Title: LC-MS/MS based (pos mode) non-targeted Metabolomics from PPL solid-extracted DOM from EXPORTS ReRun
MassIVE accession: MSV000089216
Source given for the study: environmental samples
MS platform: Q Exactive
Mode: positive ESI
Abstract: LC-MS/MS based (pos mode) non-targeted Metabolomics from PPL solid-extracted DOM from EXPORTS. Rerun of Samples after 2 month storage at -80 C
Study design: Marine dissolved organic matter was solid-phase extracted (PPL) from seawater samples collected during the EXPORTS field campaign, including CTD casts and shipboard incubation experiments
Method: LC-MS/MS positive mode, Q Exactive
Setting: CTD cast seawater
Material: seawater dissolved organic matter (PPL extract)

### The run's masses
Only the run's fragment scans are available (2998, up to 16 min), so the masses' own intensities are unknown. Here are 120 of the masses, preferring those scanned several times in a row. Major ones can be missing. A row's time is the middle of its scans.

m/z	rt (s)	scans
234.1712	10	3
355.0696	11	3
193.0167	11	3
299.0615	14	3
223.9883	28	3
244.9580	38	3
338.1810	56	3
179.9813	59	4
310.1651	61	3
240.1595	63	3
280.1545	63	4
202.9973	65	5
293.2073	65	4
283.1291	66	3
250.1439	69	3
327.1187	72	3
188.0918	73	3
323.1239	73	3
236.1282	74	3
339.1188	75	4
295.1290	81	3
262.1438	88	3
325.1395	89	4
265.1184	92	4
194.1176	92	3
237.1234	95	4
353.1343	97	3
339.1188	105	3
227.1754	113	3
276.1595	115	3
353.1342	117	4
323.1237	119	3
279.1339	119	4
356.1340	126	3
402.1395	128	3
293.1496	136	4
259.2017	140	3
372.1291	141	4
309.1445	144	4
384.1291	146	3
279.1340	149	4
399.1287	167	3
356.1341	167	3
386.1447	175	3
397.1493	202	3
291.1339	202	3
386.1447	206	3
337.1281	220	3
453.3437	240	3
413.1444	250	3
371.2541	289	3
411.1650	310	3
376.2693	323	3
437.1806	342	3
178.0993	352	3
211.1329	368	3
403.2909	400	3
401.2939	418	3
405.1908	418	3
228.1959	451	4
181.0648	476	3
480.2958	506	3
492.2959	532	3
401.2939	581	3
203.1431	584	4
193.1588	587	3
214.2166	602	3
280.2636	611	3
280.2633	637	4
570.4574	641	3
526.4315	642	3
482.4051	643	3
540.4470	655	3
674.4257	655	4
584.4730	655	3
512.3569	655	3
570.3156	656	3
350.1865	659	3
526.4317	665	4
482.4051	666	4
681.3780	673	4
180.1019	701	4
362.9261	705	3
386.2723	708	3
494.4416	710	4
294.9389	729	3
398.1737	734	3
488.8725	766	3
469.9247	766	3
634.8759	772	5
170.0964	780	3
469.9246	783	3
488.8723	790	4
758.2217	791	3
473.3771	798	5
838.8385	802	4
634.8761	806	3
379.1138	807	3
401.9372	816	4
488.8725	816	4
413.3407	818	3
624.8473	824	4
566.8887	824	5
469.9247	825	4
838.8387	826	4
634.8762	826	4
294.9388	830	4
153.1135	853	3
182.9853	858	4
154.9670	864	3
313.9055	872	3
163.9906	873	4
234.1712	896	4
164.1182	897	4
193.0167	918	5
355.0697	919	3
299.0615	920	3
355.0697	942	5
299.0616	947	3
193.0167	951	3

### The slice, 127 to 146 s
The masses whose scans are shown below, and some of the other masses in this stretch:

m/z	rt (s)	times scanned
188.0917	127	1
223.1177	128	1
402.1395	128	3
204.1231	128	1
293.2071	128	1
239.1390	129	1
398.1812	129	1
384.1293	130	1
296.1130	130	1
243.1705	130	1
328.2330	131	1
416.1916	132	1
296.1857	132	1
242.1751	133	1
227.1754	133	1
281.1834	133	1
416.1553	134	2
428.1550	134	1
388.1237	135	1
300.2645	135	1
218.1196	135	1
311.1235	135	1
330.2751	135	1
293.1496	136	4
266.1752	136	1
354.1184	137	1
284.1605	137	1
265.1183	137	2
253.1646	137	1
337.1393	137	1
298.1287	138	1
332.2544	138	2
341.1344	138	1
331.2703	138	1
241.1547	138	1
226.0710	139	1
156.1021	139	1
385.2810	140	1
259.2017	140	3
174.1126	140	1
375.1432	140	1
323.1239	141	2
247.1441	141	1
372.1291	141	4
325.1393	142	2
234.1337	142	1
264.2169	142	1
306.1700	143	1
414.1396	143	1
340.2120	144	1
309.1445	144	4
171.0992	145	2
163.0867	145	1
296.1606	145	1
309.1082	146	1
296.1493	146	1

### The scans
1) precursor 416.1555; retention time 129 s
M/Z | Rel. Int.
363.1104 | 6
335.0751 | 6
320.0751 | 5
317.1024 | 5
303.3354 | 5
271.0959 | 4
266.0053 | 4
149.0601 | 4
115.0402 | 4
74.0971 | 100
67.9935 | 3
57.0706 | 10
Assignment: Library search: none. Tentative formulas, best first: C18H26NO10+, score 0.41. By mass alone: 74.0971 C4H12N+.

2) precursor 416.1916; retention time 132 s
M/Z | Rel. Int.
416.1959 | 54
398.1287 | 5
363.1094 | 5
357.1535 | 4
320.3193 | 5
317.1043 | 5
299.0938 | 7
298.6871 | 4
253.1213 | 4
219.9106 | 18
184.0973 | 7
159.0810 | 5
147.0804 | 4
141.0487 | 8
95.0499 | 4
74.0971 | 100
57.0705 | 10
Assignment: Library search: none. No formula scored well. By mass alone: 74.0971 C4H12N+, 57.0705 C4H9+.

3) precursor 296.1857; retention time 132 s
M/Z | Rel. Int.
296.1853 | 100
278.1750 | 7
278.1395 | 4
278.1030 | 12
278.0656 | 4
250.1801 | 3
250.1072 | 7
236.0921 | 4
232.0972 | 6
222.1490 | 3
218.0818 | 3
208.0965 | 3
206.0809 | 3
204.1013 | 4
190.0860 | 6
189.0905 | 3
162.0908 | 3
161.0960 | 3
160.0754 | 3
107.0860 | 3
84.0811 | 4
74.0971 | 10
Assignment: Best ion formula, uncertain: C16H26NO4+.

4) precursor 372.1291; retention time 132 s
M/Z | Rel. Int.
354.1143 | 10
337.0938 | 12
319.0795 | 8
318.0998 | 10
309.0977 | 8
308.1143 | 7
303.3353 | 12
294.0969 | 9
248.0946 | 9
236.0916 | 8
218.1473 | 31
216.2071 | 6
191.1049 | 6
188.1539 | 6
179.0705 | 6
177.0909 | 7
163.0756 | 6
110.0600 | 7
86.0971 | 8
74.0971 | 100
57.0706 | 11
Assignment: Best ion formula, uncertain: C16H22NO9+. Confidence 0.71.
Peak formulas, by exact mass:
- m/z 57.0706 C4H9+
- m/z 74.0971 C4H12N+
- m/z 86.0971 C5H12N+
- m/z 110.0600 C6H8NO+
- m/z 163.0756 C10H11O2+
- m/z 177.0909 C11H13O2+
- m/z 179.0705 C10H11O3+
- m/z 236.0916 C12H14NO4+
- m/z 308.1143 C15H18NO6+
- m/z 309.0977 C15H17O7+
- m/z 337.0938 C16H17O8+

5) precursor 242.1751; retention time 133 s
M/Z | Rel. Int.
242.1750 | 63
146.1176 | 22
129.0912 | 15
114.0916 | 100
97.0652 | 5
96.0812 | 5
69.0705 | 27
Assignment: The ion is C13H24NO3+. Confidence 0.99.
Peak formulas, by exact mass:
- m/z 69.0705 C5H9+
- m/z 96.0812 C6H10N+
- m/z 97.0652 C6H9O+
- m/z 114.0916 C6H12NO+
- m/z 129.0912 C7H13O2+
- m/z 146.1176 C7H16NO2+
- m/z 242.1750 precursor

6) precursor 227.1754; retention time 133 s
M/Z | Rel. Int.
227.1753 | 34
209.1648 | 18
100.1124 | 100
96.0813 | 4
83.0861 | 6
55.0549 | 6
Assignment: The ion is C12H23N2O2+. Confidence 1.00.
Peak formulas, by exact mass:
- m/z 55.0549 C4H7+
- m/z 83.0861 C6H11+
- m/z 100.1124 C6H14N+
- m/z 209.1648 C12H21N2O+
- m/z 227.1753 precursor

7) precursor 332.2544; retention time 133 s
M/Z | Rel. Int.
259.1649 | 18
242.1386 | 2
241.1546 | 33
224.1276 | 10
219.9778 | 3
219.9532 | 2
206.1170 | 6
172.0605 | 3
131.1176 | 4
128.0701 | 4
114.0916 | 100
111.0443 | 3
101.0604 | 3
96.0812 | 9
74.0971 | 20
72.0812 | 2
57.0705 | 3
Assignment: Best ion formula, uncertain: C16H34N3O4+. Confidence 0.57.
Peak formulas, by exact mass:
- m/z 74.0971 C4H12N+
- m/z 96.0812 C6H10N+
- m/z 114.0916 C6H12NO+

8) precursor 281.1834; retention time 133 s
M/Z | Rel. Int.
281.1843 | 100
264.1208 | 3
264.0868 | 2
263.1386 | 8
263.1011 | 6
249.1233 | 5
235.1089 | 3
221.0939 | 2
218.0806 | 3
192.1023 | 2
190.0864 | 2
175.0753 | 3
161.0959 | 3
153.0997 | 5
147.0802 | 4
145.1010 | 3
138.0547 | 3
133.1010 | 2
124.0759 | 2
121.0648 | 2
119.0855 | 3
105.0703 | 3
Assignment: The ion is C13H26N2NaO3+. This ion alone may not settle the call.

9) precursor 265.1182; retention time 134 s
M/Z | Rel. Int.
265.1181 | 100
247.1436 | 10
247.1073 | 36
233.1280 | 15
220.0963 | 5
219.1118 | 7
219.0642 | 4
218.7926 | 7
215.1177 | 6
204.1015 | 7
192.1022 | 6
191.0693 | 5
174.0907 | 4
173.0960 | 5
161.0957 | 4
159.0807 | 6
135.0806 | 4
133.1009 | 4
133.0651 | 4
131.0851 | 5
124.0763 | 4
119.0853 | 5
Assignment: The ion is C13H17N2O4+. A better scan would help confirm this.

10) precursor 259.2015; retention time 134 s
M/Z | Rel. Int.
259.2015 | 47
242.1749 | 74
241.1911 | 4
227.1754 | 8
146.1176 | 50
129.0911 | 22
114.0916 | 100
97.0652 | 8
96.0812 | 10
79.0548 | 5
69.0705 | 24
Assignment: Ion C13H27N2O3+, likely [M+H]+ of C13H26N2O3; structure open. Confidence 0.99.
Peak formulas, by exact mass:
- m/z 69.0705 C5H9+
- m/z 79.0548 C6H7+
- m/z 96.0812 C6H10N+
- m/z 97.0652 C6H9O+
- m/z 114.0916 C6H12NO+
- m/z 129.0911 C7H13O2+
- m/z 146.1176 C7H16NO2+
- m/z 227.1754 C12H23N2O2+
- m/z 242.1749 C13H24NO3+
- m/z 259.2015 precursor
Possible structures for C13H26N2O3 [M+H]+ (probability):
- methyl 6-(6-aminohexanoylamino)hexanoate, COC(=O)CCCCCNC(=O)CCCCCN (in silico): 14%
- other: 86%

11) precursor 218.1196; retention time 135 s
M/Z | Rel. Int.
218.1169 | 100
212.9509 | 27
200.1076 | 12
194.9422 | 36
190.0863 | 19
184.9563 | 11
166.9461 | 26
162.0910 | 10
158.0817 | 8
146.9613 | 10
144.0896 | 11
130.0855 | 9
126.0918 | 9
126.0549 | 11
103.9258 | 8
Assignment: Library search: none. No formula scored well. By mass alone: 126.0918 C7H12NO+.

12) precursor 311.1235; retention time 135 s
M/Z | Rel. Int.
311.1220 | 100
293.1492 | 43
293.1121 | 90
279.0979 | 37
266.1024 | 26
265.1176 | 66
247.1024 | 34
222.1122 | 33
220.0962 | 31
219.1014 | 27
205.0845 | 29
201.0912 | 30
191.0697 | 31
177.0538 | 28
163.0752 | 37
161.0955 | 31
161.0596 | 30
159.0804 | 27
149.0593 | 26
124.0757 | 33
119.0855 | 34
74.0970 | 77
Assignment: Best ion formula, uncertain: C14H19N2O6+. A better scan would help confirm this. Confidence 0.81.
Peak formulas, by exact mass:
- m/z 74.0970 C4H12N+
- m/z 119.0855 C9H11+
- m/z 124.0757 C7H10NO+
- m/z 149.0593 C9H9O2+
- m/z 159.0804 C11H11O+
- m/z 161.0596 C10H9O2+
- m/z 163.0752 C10H11O2+
- m/z 201.0912 C13H13O2+
- m/z 219.1014 C13H15O3+
- m/z 222.1122 C12H16NO3+
- m/z 266.1024 C13H16NO5+
- m/z 279.0979 C13H15N2O5+
- m/z 311.1220 precursor

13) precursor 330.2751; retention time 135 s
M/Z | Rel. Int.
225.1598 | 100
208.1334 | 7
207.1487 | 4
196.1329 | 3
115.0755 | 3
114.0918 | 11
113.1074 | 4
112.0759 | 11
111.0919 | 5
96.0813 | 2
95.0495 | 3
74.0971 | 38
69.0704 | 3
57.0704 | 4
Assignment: Best ion formula, uncertain: C17H36N3O3+. This ion alone may not settle the call. Much of the strong signal is not assigned to this ion.

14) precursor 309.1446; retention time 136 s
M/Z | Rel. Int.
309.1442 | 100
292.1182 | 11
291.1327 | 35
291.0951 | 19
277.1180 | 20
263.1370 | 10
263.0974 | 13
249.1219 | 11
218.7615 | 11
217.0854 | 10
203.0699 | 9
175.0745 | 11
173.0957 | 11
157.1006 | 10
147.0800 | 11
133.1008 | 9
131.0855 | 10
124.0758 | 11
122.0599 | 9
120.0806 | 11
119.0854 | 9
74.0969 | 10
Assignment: The ion is C15H21N2O5+. A better scan would help confirm this.

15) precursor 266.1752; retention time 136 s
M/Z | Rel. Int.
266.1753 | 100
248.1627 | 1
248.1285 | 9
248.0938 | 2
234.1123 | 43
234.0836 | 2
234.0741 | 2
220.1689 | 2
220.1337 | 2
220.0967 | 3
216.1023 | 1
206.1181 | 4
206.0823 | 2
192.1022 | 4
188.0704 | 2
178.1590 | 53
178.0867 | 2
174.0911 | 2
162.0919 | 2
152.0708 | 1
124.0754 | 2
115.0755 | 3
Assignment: The ion is C15H24NO3+. Confidence 0.99.
Peak formulas, by exact mass:
- m/z 115.0755 C6H11O2+
- m/z 178.1590 C12H20N+
- m/z 192.1022 C11H14NO2+
- m/z 206.1181 C12H16NO2+
- m/z 266.1753 precursor

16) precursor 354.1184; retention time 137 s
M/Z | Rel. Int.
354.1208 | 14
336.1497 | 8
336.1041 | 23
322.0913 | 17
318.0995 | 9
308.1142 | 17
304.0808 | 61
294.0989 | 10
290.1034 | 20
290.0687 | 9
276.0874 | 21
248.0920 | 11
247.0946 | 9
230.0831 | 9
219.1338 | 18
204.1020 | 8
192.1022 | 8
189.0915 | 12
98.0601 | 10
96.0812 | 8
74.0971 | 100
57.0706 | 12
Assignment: Best ion formula, uncertain: C16H20NO8+. Confidence 0.81.
Peak formulas, by exact mass:
- m/z 57.0706 C4H9+
- m/z 74.0971 C4H12N+
- m/z 96.0812 C6H10N+
- m/z 98.0601 C5H8NO+
- m/z 189.0915 C12H13O2+
- m/z 192.1022 C11H14NO2+
- m/z 204.1020 C12H14NO2+
- m/z 248.0920 C13H14NO4+
- m/z 276.0874 C14H14NO5+
- m/z 290.1034 C15H16NO5+
- m/z 294.0989 C14H16NO6+
- m/z 308.1142 C15H18NO6+
- m/z 354.1208 precursor

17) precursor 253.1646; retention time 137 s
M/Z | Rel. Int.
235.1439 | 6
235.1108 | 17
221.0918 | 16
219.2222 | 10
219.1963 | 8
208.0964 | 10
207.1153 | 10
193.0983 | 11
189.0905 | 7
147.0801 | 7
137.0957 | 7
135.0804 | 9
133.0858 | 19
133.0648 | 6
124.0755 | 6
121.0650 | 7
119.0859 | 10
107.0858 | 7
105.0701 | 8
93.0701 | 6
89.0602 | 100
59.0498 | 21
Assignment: Ion C11H25O6+, likely [M+H]+ of C11H24O6; structure open. Confidence 0.96.
Peak formulas, by exact mass:
- m/z 59.0498 C3H7O+
- m/z 89.0602 C4H9O2+
- m/z 93.0701 C7H9+
- m/z 105.0701 C8H9+
- m/z 107.0858 C8H11+
- m/z 119.0859 C9H11+
- m/z 121.0650 C8H9O+
- m/z 133.0648 C9H9O+
- m/z 133.0858 C6H13O3+
- m/z 135.0804 C9H11O+
- m/z 137.0957 C9H13O+
Possible structures for C11H24O6 [M+H]+ (probability):
- CC(CO)OCCOCCOCCOCCO (in silico): 7%
- OCCCOCCOCCOCCOCCO (in silico): 3%
- other: 90%

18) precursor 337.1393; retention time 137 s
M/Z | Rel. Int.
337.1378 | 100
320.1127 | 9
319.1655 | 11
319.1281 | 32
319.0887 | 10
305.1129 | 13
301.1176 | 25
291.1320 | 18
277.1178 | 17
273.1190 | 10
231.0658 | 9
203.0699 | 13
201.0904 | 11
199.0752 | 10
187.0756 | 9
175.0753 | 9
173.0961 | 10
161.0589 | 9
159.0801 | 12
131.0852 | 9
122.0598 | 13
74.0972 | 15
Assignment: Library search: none. No formula scored well. Precursor loses NH3 to 320.1127, CH4O to 305.1129.

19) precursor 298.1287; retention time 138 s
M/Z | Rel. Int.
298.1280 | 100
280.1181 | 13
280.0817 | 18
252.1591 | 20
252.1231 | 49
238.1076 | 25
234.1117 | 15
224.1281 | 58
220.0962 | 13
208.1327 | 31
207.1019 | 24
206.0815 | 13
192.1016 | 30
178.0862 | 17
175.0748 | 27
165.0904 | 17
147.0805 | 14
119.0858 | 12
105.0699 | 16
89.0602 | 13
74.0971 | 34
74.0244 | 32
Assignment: Ion C14H20NO6+, likely [M+H]+ of C14H19NO6; structure open. Confidence 0.93.
Peak formulas, by exact mass:
- m/z 74.0244 C2H4NO2+
- m/z 74.0971 C4H12N+
- m/z 89.0602 C4H9O2+
- m/z 105.0699 C8H9+
- m/z 119.0858 C9H11+
- m/z 147.0805 C10H11O+
- m/z 178.0862 C10H12NO2+
- m/z 192.1016 C11H14NO2+
- m/z 206.0815 C11H12NO3+
- m/z 207.1019 C12H15O3+
- m/z 224.1281 C12H18NO3+
- m/z 238.1076 C12H16NO4+
- m/z 252.1231 C13H18NO4+
- m/z 280.1181 C14H18NO5+
- m/z 298.1280 precursor

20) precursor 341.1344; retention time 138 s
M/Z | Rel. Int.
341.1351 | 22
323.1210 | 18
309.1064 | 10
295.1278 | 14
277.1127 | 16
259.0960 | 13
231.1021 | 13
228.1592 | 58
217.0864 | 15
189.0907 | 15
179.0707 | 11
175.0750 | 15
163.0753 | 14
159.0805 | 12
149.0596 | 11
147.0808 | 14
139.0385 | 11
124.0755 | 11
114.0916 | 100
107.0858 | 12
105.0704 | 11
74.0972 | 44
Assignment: Best ion formula, uncertain: C15H21N2O7+. This ion alone may not settle the call. Confidence 0.80.
Peak formulas, by exact mass:
- m/z 74.0972 C4H12N+
- m/z 105.0704 C8H9+
- m/z 107.0858 C8H11+
- m/z 114.0916 C6H12NO+
- m/z 124.0755 C7H10NO+
- m/z 139.0385 C7H7O3+
- m/z 147.0808 C10H11O+
- m/z 149.0596 C9H9O2+
- m/z 159.0805 C11H11O+
- m/z 163.0753 C10H11O2+
- m/z 175.0750 C11H11O2+
- m/z 179.0707 C10H11O3+
- m/z 189.0907 C12H13O2+
- m/z 217.0864 C13H13O3+
- m/z 231.1021 C14H15O3+
- m/z 341.1351 precursor

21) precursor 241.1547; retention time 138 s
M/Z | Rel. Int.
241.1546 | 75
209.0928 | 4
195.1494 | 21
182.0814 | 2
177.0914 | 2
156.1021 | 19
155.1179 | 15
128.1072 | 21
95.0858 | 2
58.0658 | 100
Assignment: The ion is C12H21N2O3+. Confidence 0.99.
Peak formulas, by exact mass:
- m/z 58.0658 C3H8N+
- m/z 128.1072 C7H14NO+
- m/z 155.1179 C8H15N2O+
- m/z 156.1021 C8H14NO2+
- m/z 195.1494 C11H19N2O+
- m/z 241.1546 precursor

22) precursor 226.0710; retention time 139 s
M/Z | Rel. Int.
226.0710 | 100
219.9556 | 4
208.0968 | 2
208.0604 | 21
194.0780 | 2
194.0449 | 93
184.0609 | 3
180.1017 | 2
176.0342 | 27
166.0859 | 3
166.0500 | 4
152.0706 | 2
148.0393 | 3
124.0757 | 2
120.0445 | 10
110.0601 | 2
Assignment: Ion C10H12NO5+, likely [M+H]+ of C10H11NO5; structure open. Confidence 0.96.
Peak formulas, by exact mass:
- m/z 120.0445 C7H6NO+
- m/z 176.0342 C9H6NO3+
- m/z 194.0449 C9H8NO4+
- m/z 208.0604 C10H10NO4+
- m/z 226.0710 precursor

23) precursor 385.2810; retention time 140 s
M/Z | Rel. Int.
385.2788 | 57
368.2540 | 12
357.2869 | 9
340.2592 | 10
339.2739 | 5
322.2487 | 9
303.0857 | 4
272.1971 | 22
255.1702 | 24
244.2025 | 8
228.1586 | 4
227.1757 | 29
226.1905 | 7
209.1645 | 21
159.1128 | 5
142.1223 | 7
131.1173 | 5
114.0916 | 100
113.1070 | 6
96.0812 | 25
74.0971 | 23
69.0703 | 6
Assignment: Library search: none. Tentative formulas, best first: C19H37N4O4+, score 0.95. The first would be C19H36N4O4 as [M+H]+. If C19H37N4O4+: peaks explained: 357.2869 C18H37N4O3+, 272.1971 C13H26N3O3+, 255.1702 C13H23N2O3+, 244.2025 C12H26N3O2+, 227.1757 C12H23N2O2+, 209.1645 C12H21N2O+, 159.1128 C7H15N2O2+, 142.1223 C8H16NO+, 131.1173 C6H15N2O+, 114.0916 C6H12NO+, 113.1070 C6H13N2+, 96.0812 C6H10N+, 74.0971 C4H12N+, 69.0703 C5H9+.

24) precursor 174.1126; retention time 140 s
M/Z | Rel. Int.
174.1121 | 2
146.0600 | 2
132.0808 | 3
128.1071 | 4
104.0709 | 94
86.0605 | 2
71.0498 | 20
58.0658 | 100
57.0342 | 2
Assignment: Ion C8H16NO3+, likely [M+H]+ of C8H15NO3; structure open. Confidence 0.99.
Peak formulas, by exact mass:
- m/z 58.0658 C3H8N+
- m/z 71.0498 C4H7O+
- m/z 104.0709 C4H10NO2+
- m/z 128.1071 C7H14NO+
- m/z 174.1121 precursor

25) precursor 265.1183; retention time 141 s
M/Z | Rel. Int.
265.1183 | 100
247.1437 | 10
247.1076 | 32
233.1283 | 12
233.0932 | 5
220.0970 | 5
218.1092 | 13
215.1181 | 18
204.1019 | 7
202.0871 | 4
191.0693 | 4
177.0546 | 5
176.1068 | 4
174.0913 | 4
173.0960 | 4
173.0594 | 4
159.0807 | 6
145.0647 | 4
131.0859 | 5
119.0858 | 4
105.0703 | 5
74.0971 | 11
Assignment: The ion is C13H17N2O4+. Confidence 0.98.
Peak formulas, by exact mass:
- m/z 74.0971 C4H12N+
- m/z 105.0703 C8H9+
- m/z 119.0858 C9H11+
- m/z 131.0859 C10H11+
- m/z 145.0647 C10H9O+
- m/z 159.0807 C11H11O+
- m/z 173.0594 C11H9O2+
- m/z 173.0960 C12H13O+
- m/z 174.0913 C11H12NO+
- m/z 176.1068 C11H14NO+
- m/z 177.0546 C10H9O3+
- m/z 202.0871 C12H12NO2+
- m/z 204.1019 C12H14NO2+
- m/z 220.0970 C12H14NO3+
- m/z 233.0932 C12H13N2O3+
- m/z 247.1076 C13H15N2O3+
- m/z 265.1183 precursor

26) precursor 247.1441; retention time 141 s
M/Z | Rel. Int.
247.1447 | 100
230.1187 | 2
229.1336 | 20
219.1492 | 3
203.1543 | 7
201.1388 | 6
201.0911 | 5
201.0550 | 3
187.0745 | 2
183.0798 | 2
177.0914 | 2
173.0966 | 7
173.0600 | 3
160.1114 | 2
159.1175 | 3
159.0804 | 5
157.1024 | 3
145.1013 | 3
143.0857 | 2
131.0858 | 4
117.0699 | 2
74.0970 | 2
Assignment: The ion is C14H19N2O2+. Confidence 0.98.
Peak formulas, by exact mass:
- m/z 74.0970 C4H12N+
- m/z 117.0699 C9H9+
- m/z 131.0858 C10H11+
- m/z 143.0857 C11H11+
- m/z 145.1013 C11H13+
- m/z 157.1024 C12H13+
- m/z 159.0804 C11H11O+
- m/z 159.1175 C12H15+
- m/z 173.0600 C11H9O2+
- m/z 173.0966 C12H13O+
- m/z 177.0914 C11H13O2+
- m/z 201.0911 C13H13O2+
- m/z 201.1388 C13H17N2+
- m/z 203.1543 C13H19N2+
- m/z 219.1492 C13H19N2O+
- m/z 229.1336 C14H17N2O+
- m/z 230.1187 C14H16NO2+
- m/z 247.1447 precursor

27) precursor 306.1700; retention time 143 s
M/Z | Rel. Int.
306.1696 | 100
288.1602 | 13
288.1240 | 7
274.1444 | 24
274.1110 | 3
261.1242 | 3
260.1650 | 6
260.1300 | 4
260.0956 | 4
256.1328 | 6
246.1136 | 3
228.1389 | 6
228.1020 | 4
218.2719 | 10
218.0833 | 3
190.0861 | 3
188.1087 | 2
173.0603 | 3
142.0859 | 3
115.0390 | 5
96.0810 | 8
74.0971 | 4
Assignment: The ion is C17H24NO4+. Confidence 0.96.
Peak formulas, by exact mass:
- m/z 74.0971 C4H12N+
- m/z 96.0810 C6H10N+
- m/z 115.0390 C5H7O3+
- m/z 142.0859 C7H12NO2+
- m/z 173.0603 C11H9O2+
- m/z 190.0861 C11H12NO2+
- m/z 228.1020 C14H14NO2+
- m/z 228.1389 C15H18NO+
- m/z 246.1136 C14H16NO3+
- m/z 260.1650 C16H22NO2+
- m/z 274.1444 C16H20NO3+
- m/z 288.1602 C17H22NO3+
- m/z 306.1696 precursor

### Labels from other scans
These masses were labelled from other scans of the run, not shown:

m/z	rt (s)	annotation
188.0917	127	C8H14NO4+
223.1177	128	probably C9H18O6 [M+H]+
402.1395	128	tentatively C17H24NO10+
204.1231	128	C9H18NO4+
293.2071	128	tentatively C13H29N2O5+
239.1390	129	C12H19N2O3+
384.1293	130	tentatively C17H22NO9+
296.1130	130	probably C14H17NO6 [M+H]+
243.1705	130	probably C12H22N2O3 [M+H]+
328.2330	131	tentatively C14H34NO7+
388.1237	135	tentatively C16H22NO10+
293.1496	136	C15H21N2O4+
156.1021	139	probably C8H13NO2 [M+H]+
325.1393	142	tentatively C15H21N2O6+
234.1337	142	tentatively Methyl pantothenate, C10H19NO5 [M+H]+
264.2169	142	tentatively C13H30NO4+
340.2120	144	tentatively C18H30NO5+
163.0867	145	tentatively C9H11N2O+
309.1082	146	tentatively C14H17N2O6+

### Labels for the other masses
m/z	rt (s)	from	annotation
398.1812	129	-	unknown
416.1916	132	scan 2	unknown
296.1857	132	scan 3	tentatively C16H26NO4+
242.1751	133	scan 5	C13H24NO3+
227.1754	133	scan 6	C12H23N2O2+
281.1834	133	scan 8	probably C13H26N2NaO3+
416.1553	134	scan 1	unknown
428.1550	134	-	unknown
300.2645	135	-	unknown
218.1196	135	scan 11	unknown
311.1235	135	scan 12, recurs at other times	tentatively C14H19N2O6+ (perhaps background, or a peak's tail)
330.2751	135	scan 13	tentatively C17H36N3O3+ (the spectrum may be mixed)
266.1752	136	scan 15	C15H24NO3+
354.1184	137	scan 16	tentatively C16H20NO8+
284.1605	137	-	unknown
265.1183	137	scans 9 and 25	probably C13H17N2O4+
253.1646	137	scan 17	probably C11H24O6 [M+H]+
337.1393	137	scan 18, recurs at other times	unknown (perhaps background, or a peak's tail)
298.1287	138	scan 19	probably C14H19NO6 [M+H]+
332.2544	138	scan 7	tentatively C16H34N3O4+
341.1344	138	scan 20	tentatively C15H21N2O7+
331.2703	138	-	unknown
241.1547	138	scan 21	C12H21N2O3+
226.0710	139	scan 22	probably C10H11NO5 [M+H]+
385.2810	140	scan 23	unknown
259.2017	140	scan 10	probably C13H26N2O3 [M+H]+
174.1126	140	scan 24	probably C8H15NO3 [M+H]+
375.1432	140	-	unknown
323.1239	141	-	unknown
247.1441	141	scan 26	C14H19N2O2+
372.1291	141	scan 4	tentatively C16H22NO9+
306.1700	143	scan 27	C17H24NO4+
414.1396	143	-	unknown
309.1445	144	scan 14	probably C15H21N2O5+
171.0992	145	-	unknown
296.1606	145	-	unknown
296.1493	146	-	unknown